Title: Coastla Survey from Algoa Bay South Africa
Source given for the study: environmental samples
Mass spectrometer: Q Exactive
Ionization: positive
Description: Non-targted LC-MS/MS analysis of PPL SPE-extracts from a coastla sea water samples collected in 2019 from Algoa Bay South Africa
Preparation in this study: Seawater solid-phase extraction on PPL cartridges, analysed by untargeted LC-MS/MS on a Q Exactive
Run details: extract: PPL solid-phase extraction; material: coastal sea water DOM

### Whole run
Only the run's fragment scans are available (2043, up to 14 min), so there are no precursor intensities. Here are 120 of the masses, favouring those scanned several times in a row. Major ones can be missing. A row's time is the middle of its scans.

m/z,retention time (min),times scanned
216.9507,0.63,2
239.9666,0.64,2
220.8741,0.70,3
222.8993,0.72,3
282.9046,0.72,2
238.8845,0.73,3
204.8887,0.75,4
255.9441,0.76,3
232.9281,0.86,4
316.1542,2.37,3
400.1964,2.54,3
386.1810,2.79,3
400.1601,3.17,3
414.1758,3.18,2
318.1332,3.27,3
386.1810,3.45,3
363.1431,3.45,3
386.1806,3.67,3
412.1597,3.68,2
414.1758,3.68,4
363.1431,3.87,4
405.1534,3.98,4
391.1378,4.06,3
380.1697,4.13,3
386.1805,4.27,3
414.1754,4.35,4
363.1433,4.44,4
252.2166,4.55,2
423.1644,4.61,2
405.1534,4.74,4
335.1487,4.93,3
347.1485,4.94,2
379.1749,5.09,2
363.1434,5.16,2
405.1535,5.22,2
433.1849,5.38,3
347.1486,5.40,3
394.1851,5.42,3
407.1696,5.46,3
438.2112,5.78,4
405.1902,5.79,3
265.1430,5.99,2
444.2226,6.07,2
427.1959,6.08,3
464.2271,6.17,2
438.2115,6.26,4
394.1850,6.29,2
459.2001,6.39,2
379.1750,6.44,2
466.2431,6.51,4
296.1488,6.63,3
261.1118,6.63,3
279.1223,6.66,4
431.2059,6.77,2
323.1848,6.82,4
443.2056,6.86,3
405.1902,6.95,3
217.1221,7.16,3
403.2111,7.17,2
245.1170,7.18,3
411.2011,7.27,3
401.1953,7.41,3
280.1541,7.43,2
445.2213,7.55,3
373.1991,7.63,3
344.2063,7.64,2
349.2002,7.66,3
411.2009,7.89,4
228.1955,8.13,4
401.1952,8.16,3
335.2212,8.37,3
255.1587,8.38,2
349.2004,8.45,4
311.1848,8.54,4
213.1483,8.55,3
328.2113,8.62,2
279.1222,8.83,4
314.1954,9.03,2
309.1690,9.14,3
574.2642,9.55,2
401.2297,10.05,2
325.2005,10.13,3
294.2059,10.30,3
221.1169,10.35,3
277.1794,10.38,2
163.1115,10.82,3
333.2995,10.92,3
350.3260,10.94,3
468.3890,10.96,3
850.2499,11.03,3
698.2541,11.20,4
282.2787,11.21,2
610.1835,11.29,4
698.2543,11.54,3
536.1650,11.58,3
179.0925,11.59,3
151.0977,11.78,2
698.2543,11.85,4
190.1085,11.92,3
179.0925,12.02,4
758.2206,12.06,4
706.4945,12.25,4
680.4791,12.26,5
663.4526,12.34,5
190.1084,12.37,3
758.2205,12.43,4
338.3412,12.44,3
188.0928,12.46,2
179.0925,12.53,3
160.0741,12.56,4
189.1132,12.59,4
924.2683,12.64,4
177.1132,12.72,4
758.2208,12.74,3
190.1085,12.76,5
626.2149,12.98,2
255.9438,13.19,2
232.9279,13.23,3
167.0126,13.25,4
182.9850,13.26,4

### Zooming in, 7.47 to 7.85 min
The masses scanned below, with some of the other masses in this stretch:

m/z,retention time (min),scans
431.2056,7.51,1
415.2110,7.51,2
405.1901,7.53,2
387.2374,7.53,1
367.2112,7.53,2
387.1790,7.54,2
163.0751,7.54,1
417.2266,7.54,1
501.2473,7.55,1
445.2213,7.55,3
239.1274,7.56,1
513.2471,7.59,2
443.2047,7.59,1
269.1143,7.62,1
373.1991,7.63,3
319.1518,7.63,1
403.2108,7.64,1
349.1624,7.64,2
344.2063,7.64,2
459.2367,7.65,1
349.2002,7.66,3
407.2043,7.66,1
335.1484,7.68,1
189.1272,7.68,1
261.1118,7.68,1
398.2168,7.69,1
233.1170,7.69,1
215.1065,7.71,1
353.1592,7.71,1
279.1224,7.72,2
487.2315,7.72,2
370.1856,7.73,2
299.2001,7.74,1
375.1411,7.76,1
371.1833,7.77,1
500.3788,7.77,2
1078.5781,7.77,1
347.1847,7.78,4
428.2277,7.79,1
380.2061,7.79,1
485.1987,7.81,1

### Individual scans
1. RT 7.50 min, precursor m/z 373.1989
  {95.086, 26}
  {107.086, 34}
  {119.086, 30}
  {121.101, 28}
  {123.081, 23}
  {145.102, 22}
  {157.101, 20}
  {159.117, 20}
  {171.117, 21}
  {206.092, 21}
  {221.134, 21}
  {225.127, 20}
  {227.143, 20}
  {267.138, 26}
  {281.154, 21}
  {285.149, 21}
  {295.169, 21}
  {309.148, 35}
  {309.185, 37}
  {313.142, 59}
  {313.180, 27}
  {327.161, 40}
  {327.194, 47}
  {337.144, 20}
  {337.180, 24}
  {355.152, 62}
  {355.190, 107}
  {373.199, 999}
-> Losses from the precursor: H2O to 355.190, CH2O2 to 327.194, C2H4O2 to 313.180, CH2O2 + H2O to 309.185. Low-mass fragments fit 171.117 C13H15+, 159.117 C12H15+, 157.101 C12H13+, 123.081 C8H11O+, 121.101 C9H13+, 119.086 C9H11+, 107.086 C8H11+, 95.086 C7H11+.

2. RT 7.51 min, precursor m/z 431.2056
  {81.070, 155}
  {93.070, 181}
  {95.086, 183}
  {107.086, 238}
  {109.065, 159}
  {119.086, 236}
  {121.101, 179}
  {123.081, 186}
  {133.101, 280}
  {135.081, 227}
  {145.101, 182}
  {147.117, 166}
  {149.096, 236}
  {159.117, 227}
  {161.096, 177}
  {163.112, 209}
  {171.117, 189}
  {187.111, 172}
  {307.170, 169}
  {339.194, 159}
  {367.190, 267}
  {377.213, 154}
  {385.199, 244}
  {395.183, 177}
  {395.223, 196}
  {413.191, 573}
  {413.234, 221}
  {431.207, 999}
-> Likely formula C24H30O7 ([M+H]+, ion C24H31O7+). (p = 0.84).
Ranked candidates for C24H30O7 [M+H]+:
0.31 Terretonin C, C=C1CC2(O)C3(C)CCC(=O)C(C)(C)C3=C(O)C(=O)C2(C)C2C(=O)OC(C)C(=O)C12C
0.05 CC1OC2OC(=O)C3(C)CC4=C(CO)C5=C(CCC4(C)C(C1=O)C23)C(C)(C)OC(=O)C5
0.04 CC1OC2OC(=O)C3(C)CC4C(C)C5=C(CC(=O)C4(C)C(C1=O)C23)C(C)(C)OC(=O)C5 (in silico)
0.60 none of these
Fragment ions:
81.070 C6H9+
93.070 C7H9+
95.086 C7H11+
107.086 C8H11+
109.065 C7H9O+
119.086 C9H11+
121.101 C9H13+
123.081 C8H11O+
147.117 C11H15+
149.096 C10H13O+
159.117 C12H15+
161.096 C11H13O+
163.112 C11H15O+
171.117 C13H15+
187.111 C13H15O+
307.170 C21H23O2+
367.190 C23H27O4+ (CH2O2 + H2O lost)
431.207 C24H31O7+ precursor

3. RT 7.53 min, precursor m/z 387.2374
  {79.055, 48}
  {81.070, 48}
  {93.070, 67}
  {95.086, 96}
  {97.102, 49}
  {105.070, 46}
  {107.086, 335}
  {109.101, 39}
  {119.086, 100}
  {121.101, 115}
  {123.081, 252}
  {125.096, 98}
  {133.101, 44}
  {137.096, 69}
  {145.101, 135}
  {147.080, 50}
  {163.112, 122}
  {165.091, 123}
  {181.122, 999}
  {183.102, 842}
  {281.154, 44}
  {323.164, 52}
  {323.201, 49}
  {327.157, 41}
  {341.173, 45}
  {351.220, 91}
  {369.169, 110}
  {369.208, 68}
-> Likely formula C20H34O7 ([M+H]+, ion C20H35O7+). (p = 0.95).
Fragment ions:
79.055 C6H7+
81.070 C6H9+
93.070 C7H9+
95.086 C7H11+
97.102 C7H13+
105.070 C8H9+
107.086 C8H11+
119.086 C9H11+
121.101 C9H13+
123.081 C8H11O+
125.096 C8H13O+
137.096 C9H13O+
147.080 C10H11O+
163.112 C11H15O+
165.091 C10H13O2+
181.122 C11H17O2+
183.102 C10H15O3+

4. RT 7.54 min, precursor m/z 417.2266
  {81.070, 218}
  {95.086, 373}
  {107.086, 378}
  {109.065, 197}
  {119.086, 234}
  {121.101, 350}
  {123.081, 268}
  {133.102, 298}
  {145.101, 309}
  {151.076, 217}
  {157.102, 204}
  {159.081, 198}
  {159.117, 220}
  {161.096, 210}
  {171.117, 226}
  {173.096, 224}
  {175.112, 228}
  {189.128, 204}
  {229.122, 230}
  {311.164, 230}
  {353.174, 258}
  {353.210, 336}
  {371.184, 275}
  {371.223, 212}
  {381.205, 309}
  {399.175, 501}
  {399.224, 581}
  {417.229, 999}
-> Likely formula C24H32O6 ([M+H]+, ion C24H33O6+). (p = 0.84).
Fragment ions:
81.070 C6H9+
95.086 C7H11+
107.086 C8H11+
109.065 C7H9O+
119.086 C9H11+
121.101 C9H13+
123.081 C8H11O+
151.076 C9H11O2+
157.102 C12H13+
159.081 C11H11O+
159.117 C12H15+
161.096 C11H13O+
171.117 C13H15+
173.096 C12H13O+
175.112 C12H15O+
189.128 C13H17O+
229.122 C15H17O2+
311.164 C20H23O3+
371.223 C23H31O4+ (CH2O2 lost)
417.229 C24H33O6+ precursor

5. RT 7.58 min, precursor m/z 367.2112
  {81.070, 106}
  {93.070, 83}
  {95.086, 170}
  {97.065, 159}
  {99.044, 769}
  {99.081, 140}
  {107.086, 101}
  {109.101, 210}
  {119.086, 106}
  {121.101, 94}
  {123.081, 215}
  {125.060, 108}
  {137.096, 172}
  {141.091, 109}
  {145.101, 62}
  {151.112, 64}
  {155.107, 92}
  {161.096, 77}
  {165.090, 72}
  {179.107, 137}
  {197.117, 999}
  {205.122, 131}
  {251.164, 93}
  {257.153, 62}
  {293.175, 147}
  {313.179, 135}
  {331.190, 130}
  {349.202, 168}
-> The ion is C20H31O6+. (p = 0.99).
Fragment ions:
81.070 C6H9+
93.070 C7H9+
95.086 C7H11+
97.065 C6H9O+
99.044 C5H7O2+
99.081 C6H11O+
107.086 C8H11+
109.101 C8H13+
119.086 C9H11+
121.101 C9H13+
123.081 C8H11O+
125.060 C7H9O2+
137.096 C9H13O+
141.091 C8H13O2+
151.112 C10H15O+
155.107 C9H15O2+
161.096 C11H13O+
165.090 C10H13O2+
179.107 C11H15O2+
197.117 C11H17O3+
205.122 C13H17O2+
251.164 C15H23O3+
293.175 C17H25O4+ (C3H6O2 lost)
349.202 C20H29O5+ (H2O lost)

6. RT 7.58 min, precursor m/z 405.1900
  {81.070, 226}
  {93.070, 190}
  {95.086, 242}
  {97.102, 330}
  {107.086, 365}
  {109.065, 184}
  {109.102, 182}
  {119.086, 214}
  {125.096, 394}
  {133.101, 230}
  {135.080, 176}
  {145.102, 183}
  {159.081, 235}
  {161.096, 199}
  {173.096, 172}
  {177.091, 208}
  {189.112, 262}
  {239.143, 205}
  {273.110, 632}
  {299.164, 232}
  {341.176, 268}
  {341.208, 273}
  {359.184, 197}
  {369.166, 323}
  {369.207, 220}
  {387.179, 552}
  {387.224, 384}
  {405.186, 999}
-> Losses from the precursor: CH2O2 + H2O to 341.176. Low-mass fragments fit 161.096 C11H13O+, 125.096 C8H13O+, 119.086 C9H11+, 109.102 C8H13+, 109.065 C7H9O+, 107.086 C8H11+, 97.102 C7H13+, 95.086 C7H11+, 93.070 C7H9+, 81.070 C6H9+.

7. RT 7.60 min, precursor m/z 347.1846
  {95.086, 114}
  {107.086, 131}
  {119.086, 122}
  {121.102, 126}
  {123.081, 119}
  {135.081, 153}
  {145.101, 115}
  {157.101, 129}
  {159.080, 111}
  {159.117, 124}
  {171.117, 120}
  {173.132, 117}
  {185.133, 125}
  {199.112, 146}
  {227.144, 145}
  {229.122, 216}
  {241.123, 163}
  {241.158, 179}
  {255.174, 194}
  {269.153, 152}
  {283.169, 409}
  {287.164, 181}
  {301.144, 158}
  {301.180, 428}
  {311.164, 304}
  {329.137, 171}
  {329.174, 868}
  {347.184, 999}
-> The ion is C20H27O5+. (p = 1.00).
Fragment ions:
95.086 C7H11+
107.086 C8H11+
119.086 C9H11+
121.102 C9H13+
123.081 C8H11O+
157.101 C12H13+
159.080 C11H11O+
159.117 C12H15+
171.117 C13H15+
173.132 C13H17+
185.133 C14H17+
199.112 C14H15O+
227.144 C16H19O+
229.122 C15H17O2+
241.123 C16H17O2+
255.174 C18H23O+ (C2H4O4 lost)
269.153 C18H21O2+ (C2H6O3 lost)
283.169 C19H23O2+ (CH2O2 + H2O lost)
287.164 C18H23O3+ (C2H4O2 lost)
301.144 C18H21O4+ (C2H6O lost)
301.180 C19H25O3+ (CH2O2 lost)
347.184 C20H27O5+ precursor

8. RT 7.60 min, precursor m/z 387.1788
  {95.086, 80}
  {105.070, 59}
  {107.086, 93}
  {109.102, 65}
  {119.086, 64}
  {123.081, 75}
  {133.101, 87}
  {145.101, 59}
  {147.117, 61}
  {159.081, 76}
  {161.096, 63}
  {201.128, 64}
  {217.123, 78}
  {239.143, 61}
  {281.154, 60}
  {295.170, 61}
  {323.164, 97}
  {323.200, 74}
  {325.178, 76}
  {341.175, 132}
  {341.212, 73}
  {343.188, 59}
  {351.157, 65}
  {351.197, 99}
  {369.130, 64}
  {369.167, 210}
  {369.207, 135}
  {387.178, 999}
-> Losses from the precursor: CH2O2 to 341.175, CH2O2 + H2O to 323.164. Low-mass fragments fit 147.117 C11H15+, 123.081 C8H11O+, 119.086 C9H11+, 109.102 C8H13+, 107.086 C8H11+, 105.070 C8H9+, 95.086 C7H11+.

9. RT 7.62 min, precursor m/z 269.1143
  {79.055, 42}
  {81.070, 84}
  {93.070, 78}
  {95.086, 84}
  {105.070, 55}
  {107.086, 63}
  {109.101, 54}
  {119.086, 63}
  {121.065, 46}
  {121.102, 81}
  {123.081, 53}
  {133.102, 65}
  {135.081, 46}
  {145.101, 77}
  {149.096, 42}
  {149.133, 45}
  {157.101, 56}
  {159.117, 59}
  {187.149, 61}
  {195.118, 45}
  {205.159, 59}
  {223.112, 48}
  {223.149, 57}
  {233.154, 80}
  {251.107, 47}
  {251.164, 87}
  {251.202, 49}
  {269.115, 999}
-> The ion is C15H18NaO3+. This ion alone may not settle the call. (p = 0.98).
Fragment ions:
79.055 C6H7+
81.070 C6H9+
93.070 C7H9+
95.086 C7H11+
105.070 C8H9+
107.086 C8H11+
109.101 C8H13+
119.086 C9H11+
121.065 C8H9O+
121.102 C9H13+
123.081 C8H11O+
149.096 C10H13O+
149.133 C11H17+
157.101 C12H13+
159.117 C12H15+
195.118 C15H15+
269.115 C15H18NaO3+ precursor

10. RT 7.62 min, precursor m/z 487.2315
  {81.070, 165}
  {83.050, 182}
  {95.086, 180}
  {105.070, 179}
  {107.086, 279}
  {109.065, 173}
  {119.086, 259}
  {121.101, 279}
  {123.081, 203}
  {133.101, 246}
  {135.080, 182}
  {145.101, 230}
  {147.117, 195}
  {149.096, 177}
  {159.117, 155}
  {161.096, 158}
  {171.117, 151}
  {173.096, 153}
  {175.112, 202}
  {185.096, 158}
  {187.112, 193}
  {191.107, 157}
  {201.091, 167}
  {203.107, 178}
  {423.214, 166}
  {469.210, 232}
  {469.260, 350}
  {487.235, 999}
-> The ion is C27H35O8+. This scan alone may not settle the call. (p = 0.95).
Fragment ions:
81.070 C6H9+
83.050 C5H7O+
95.086 C7H11+
105.070 C8H9+
107.086 C8H11+
109.065 C7H9O+
119.086 C9H11+
121.101 C9H13+
123.081 C8H11O+
147.117 C11H15+
149.096 C10H13O+
159.117 C12H15+
161.096 C11H13O+
171.117 C13H15+
173.096 C12H13O+
175.112 C12H15O+
185.096 C13H13O+
187.112 C13H15O+
191.107 C12H15O2+
201.091 C13H13O2+
203.107 C13H15O2+
487.235 C27H35O8+ precursor

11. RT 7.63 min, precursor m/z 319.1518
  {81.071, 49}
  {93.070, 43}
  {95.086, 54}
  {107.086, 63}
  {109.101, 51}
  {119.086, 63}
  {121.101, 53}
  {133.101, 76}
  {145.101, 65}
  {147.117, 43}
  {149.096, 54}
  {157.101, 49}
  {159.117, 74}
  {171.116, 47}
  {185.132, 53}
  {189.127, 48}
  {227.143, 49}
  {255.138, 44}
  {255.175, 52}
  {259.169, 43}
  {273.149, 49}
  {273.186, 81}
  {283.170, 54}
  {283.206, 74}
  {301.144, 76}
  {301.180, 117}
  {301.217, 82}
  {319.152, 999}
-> Losses from the precursor: CH2O2 + H2O to 255.138. Low-mass fragments fit 159.117 C12H15+, 157.101 C12H13+, 149.096 C10H13O+, 147.117 C11H15+, 121.101 C9H13+, 119.086 C9H11+, 109.101 C8H13+, 107.086 C8H11+, 95.086 C7H11+, 93.070 C7H9+, 81.071 C6H9+.

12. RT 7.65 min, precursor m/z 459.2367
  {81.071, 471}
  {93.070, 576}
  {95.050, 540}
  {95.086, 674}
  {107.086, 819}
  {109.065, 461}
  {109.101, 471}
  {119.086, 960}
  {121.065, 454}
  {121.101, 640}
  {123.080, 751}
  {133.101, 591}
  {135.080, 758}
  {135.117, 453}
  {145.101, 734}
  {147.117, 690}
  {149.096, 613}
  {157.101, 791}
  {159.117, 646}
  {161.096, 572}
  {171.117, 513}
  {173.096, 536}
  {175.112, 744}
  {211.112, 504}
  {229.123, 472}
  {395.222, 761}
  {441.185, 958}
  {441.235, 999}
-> Tentative composition C26H35O7+. (p = 0.57).
Fragment ions:
81.071 C6H9+
93.070 C7H9+
95.050 C6H7O+
95.086 C7H11+
107.086 C8H11+
109.065 C7H9O+
109.101 C8H13+
119.086 C9H11+
121.065 C8H9O+
121.101 C9H13+
123.080 C8H11O+
135.117 C10H15+
147.117 C11H15+
149.096 C10H13O+
157.101 C12H13+
159.117 C12H15+
161.096 C11H13O+
171.117 C13H15+
173.096 C12H13O+
175.112 C12H15O+
211.112 C15H15O+
229.123 C15H17O2+
395.222 C25H31O4+ (CH2O2 + H2O lost)

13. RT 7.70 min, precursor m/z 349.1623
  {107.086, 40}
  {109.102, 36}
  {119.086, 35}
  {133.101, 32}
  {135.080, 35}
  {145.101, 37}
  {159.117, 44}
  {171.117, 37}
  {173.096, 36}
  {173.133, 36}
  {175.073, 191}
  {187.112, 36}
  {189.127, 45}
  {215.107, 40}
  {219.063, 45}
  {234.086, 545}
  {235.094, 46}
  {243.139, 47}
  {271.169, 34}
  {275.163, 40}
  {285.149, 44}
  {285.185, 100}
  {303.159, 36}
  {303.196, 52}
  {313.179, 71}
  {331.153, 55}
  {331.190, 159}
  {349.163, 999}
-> Tentative composition C17H26NaO6+. (p = 0.73).
Fragment ions:
107.086 C8H11+
109.102 C8H13+
119.086 C9H11+
159.117 C12H15+
171.117 C13H15+
173.096 C12H13O+
173.133 C13H17+
175.073 C9H12NaO2+
187.112 C13H15O+
189.127 C13H17O+
215.107 C14H15O2+
219.063 C10H12NaO4+
234.086 C11H15NaO4+•
243.139 C16H19O2+
275.163 C15H24NaO3+ (C2H2O3 lost)
331.153 C17H24NaO5+ (H2O lost)
349.163 C17H26NaO6+ precursor

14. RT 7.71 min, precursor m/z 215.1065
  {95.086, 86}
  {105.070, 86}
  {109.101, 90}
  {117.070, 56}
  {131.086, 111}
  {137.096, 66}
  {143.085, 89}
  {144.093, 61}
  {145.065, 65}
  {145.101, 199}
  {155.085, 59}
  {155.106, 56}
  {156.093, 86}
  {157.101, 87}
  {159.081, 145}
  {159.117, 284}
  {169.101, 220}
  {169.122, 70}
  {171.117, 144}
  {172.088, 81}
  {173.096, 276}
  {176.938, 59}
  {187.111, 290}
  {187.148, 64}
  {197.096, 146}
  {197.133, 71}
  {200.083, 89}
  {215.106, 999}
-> The ion is C14H15O2+. (p = 1.00).
Fragment ions:
95.086 C7H11+
105.070 C8H9+
117.070 C9H9+ (C5H6O2 lost)
131.086 C10H11+ (C4H4O2 lost)
143.085 C11H11+ (C3H4O2 lost)
144.093 C11H12+•
145.065 C10H9O+ (C4H6O lost)
155.085 C12H11+ (C2H4O2 lost)
156.093 C12H12+•
157.101 C12H13+ (C2H2O2 lost)
159.081 C11H11O+ (C3H4O lost)
159.117 C12H15+ (C2O2 lost)
169.101 C13H13+ (CH2O2 lost)
171.117 C13H15+ (CO2 lost)
172.088 C12H12O+•
173.096 C12H13O+ (C2H2O lost)
187.111 C13H15O+ (CO lost)
197.096 C14H13O+ (H2O lost)
200.083 C13H12O2+•
215.106 C14H15O2+ precursor

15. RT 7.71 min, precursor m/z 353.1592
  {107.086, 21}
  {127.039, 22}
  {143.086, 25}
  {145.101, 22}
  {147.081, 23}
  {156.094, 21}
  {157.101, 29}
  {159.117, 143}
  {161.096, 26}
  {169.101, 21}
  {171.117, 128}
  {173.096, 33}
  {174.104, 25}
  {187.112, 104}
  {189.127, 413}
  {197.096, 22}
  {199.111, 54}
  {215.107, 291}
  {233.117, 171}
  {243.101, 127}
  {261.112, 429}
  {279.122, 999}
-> Likely formula C18H24O7 ([M+H]+, ion C18H25O7+). (p = 0.95).
Fragment ions:
159.117 C12H15+
171.117 C13H15+
187.112 C13H15O+
189.127 C13H17O+
199.111 C14H15O+
215.107 C14H15O2+
233.117 C14H17O3+
243.101 C15H15O3+
261.112 C15H17O4+ (C3H8O3 lost)
279.122 C15H19O5+ (C3H6O2 lost)

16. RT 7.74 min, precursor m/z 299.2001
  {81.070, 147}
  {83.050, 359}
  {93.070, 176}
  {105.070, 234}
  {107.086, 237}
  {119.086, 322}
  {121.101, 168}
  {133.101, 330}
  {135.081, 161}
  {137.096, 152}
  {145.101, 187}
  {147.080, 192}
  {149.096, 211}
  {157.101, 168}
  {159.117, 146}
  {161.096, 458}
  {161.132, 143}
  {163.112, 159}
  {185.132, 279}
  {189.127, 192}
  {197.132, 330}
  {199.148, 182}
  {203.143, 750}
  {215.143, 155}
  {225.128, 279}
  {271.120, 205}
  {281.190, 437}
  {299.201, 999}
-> The ion is C20H27O2+. (p = 1.00).
Fragment ions:
81.070 C6H9+
83.050 C5H7O+
93.070 C7H9+
105.070 C8H9+
107.086 C8H11+
119.086 C9H11+
121.101 C9H13+
137.096 C9H13O+
147.080 C10H11O+
149.096 C10H13O+
157.101 C12H13+
159.117 C12H15+
161.096 C11H13O+
161.132 C12H17+
163.112 C11H15O+
185.132 C14H17+
189.127 C13H17O+
197.132 C15H17+
199.148 C15H19+
203.143 C14H19O+ (C6H8O lost)
215.143 C15H19O+ (C5H8O lost)
225.128 C16H17O+ (C4H10O lost)
281.190 C20H25O+ (H2O lost)
299.201 C20H27O2+ precursor

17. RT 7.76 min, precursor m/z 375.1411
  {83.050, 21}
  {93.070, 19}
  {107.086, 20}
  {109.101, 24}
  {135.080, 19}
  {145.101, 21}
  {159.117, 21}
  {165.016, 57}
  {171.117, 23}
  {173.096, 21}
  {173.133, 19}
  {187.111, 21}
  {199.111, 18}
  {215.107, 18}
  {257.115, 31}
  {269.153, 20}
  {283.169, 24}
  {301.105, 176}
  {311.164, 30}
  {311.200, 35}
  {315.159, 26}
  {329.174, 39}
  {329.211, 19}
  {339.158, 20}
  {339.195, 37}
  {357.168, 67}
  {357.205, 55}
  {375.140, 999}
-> Likely formula C18H24O7 ([M+Na]+, ion C18H24NaO7+). (p = 0.98).
Fragment ions:
83.050 C5H7O+
93.070 C7H9+
107.086 C8H11+
109.101 C8H13+
159.117 C12H15+
165.016 C6H6NaO4+
171.117 C13H15+
173.096 C12H13O+
173.133 C13H17+
187.111 C13H15O+
215.107 C14H15O2+
257.115 C14H18NaO3+
269.153 C16H22NaO2+
301.105 C15H18NaO5+ (C3H6O2 lost)
375.140 C18H24NaO7+ precursor

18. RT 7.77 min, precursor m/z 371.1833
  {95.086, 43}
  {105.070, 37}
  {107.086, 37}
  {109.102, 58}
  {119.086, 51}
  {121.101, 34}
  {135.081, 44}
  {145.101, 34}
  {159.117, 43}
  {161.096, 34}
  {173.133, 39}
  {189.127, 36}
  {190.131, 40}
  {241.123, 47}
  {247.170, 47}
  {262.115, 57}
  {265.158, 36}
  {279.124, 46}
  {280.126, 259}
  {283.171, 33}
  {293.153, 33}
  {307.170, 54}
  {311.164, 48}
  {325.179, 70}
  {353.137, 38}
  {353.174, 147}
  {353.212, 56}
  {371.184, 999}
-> Tentative composition C20H28NaO5+. This ion alone may not settle the call. (p = 0.78).
Fragment ions:
95.086 C7H11+
105.070 C8H9+
107.086 C8H11+
109.102 C8H13+
119.086 C9H11+
121.101 C9H13+
159.117 C12H15+
161.096 C11H13O+
173.133 C13H17+
189.127 C13H17O+
241.123 C16H17O2+
247.170 C16H23O2+
279.124 C15H19O5+ (C5H9Na lost)
283.171 C19H23O2+
311.164 C20H23O3+
325.179 C19H26NaO3+ (CH2O2 lost)
353.174 C20H26NaO4+ (H2O lost)
371.184 C20H28NaO5+ precursor

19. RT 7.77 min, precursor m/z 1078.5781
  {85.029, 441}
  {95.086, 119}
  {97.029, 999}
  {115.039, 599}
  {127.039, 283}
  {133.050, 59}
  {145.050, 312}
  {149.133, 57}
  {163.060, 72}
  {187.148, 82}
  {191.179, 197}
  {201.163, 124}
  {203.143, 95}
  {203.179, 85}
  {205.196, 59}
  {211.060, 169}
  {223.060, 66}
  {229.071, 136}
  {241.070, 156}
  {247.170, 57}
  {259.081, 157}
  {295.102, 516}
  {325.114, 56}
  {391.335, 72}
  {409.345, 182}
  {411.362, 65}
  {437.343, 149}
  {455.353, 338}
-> Likely formula C52H84O22 ([M+NH4]+, ion C52H88NO22+). (p = 1.00).
Fragment ions:
85.029 C4H5O2+
95.086 C7H11+
97.029 C5H5O2+
115.039 C5H7O3+
127.039 C6H7O3+
133.050 C5H9O4+
145.050 C6H9O4+
149.133 C11H17+
163.060 C6H11O5+
187.148 C14H19+
191.179 C14H23+
201.163 C15H21+
203.143 C14H19O+
203.179 C15H23+
205.196 C15H25+
211.060 C10H11O5+
223.060 C11H11O5+
229.071 C10H13O6+
247.170 C16H23O2+
325.114 C12H21O10+
411.362 C29H47O+
437.343 C30H45O2+
455.353 C30H47O3+

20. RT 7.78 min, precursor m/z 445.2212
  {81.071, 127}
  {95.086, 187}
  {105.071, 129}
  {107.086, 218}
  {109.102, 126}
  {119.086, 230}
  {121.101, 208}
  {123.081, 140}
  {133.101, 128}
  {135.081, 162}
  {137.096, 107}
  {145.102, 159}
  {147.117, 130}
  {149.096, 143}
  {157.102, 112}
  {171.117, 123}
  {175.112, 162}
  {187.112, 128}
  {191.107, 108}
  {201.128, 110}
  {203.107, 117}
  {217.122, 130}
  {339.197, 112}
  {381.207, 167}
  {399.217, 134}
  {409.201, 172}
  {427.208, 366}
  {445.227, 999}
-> Losses from the precursor: 2 H2O to 409.201, CH2O2 to 399.217, CH2O2 + H2O to 381.207. Low-mass fragments fit 171.117 C13H15+, 157.102 C12H13+, 149.096 C10H13O+, 147.117 C11H15+, 137.096 C9H13O+, 123.081 C8H11O+, 121.101 C9H13+, 119.086 C9H11+, 109.102 C8H13+, 107.086 C8H11+, 105.071 C8H9+, 95.086 C7H11+, 81.071 C6H9+.

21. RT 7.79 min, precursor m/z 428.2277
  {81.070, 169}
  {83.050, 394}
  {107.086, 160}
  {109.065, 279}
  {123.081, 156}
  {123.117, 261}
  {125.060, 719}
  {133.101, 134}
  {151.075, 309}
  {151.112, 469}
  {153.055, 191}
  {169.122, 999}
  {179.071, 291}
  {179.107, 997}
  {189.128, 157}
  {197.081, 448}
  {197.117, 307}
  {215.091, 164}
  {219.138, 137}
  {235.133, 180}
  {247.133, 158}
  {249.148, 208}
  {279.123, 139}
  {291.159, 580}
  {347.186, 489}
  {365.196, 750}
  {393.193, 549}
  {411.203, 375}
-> Likely formula C21H30O8 ([M+NH4]+, ion C21H34NO8+). (p = 0.98).
Fragment ions:
81.070 C6H9+
83.050 C5H7O+
107.086 C8H11+
109.065 C7H9O+
123.081 C8H11O+
123.117 C9H15+
125.060 C7H9O2+
151.075 C9H11O2+
151.112 C10H15O+
153.055 C8H9O3+
169.122 C10H17O2+
179.071 C10H11O3+
179.107 C11H15O2+
189.128 C13H17O+
197.081 C10H13O4+
197.117 C11H17O3+
215.091 C10H15O5+
219.138 C14H19O2+
235.133 C14H19O3+
247.133 C15H19O3+
249.148 C15H21O3+
279.123 C15H19O5+
291.159 C17H23O4+
347.186 C20H27O5+
365.196 C20H29O6+ (CH5NO2 lost)
411.203 C21H31O8+ (NH3 lost)

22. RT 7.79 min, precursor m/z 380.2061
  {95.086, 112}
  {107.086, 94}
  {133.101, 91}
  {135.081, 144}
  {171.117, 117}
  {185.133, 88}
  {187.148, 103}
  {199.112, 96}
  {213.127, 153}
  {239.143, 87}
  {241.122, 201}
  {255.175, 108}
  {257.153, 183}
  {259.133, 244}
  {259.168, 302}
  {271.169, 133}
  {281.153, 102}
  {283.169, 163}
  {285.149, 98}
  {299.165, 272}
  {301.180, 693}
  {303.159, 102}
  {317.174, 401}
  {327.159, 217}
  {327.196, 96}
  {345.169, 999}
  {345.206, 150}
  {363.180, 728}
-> Likely formula C20H26O6 ([M+NH4]+, ion C20H30NO6+). (p = 0.98).
Fragment ions:
95.086 C7H11+
107.086 C8H11+
171.117 C13H15+
185.133 C14H17+
187.148 C14H19+
199.112 C14H15O+
239.143 C17H19O+
255.175 C18H23O+
259.133 C16H19O3+
271.169 C18H23O2+
285.149 C18H21O3+
299.165 C19H23O3+
301.180 C19H25O3+ (CH5NO3 lost)
303.159 C18H23O4+ (C2H7NO2 lost)
327.159 C20H23O4+ (2 H2O + NH3 lost)
363.180 C20H27O6+ (NH3 lost)

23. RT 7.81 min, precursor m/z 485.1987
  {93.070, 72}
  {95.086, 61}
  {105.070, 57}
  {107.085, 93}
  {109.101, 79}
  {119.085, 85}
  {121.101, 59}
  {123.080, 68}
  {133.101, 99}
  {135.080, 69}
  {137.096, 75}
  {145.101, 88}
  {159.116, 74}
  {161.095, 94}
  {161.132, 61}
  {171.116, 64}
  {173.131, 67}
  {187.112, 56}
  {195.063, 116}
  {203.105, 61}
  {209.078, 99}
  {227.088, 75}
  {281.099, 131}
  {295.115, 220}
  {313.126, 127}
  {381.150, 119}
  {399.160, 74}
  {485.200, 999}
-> Tentative composition C27H33O6S+. (p = 0.57).
Fragment ions:
93.070 C7H9+
95.086 C7H11+
105.070 C8H9+
107.085 C8H11+
109.101 C8H13+
119.085 C9H11+
121.101 C9H13+
123.080 C8H11O+
137.096 C9H13O+
161.132 C12H17+
187.112 C13H15O+
281.099 C18H17OS+
295.115 C19H19OS+
313.126 C19H21O2S+
381.150 C26H21O3+
399.160 C26H23O4+
485.200 C27H33O6S+ precursor

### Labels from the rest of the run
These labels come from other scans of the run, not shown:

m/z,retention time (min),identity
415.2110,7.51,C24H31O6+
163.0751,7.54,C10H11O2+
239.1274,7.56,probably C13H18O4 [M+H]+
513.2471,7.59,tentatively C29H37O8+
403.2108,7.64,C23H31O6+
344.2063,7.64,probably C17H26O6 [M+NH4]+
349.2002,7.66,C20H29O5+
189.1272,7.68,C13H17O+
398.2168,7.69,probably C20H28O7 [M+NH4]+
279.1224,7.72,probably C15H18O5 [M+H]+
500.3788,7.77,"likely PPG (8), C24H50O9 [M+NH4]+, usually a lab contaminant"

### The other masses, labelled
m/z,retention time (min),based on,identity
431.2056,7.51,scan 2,probably C24H30O7 [M+H]+
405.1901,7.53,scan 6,no label
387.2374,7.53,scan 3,probably C20H34O7 [M+H]+
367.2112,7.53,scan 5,C20H31O6+
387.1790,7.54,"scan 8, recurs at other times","no label (perhaps background, or a peak's tail)"
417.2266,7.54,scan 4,probably C24H32O6 [M+H]+
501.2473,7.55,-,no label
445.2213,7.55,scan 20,no label
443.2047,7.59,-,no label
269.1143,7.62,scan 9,probably C15H18NaO3+
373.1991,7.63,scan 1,no label
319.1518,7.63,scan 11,no label
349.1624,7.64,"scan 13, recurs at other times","tentatively C17H26NaO6+ (perhaps background, or a peak's tail)"
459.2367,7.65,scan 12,tentatively C26H35O7+
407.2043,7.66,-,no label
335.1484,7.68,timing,probably [M+H-H2O]+ of the molecule that gives 353.1592 (C18H24O7)
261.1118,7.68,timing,probably [M+H-H2O]+ of the molecule that gives 279.1224 (C15H18O5)
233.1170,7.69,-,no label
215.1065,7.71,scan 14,C14H15O2+
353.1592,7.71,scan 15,probably C18H24O7 [M+H]+
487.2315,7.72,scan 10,probably C27H35O8+
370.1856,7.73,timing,probably [M+NH4]+ of the molecule that gives 353.1592 (C18H24O7)
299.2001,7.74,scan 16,C20H27O2+
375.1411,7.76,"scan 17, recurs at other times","probably C18H24O7 [M+Na]+ (perhaps background, or a peak's tail)"
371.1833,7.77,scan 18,tentatively C20H28NaO5+
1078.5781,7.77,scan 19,probably C52H84O22 [M+NH4]+
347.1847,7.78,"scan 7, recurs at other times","C20H27O5+ (perhaps background, or a peak's tail)"
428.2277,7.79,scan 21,probably C21H30O8 [M+NH4]+
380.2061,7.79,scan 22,probably C20H26O6 [M+NH4]+
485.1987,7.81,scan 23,tentatively C27H33O6S+

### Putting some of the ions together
- At 7.71 min, 3 masses probably come from one molecule, C18H24O7: 353.1592 [M+H]+, 370.1856 [M+NH4]+ and 335.1484 [M+H-H2O]+.
- At 7.72 min, 2 masses probably come from one molecule, C15H18O5: 279.1224 [M+H]+ and 261.1118 [M+H-H2O]+.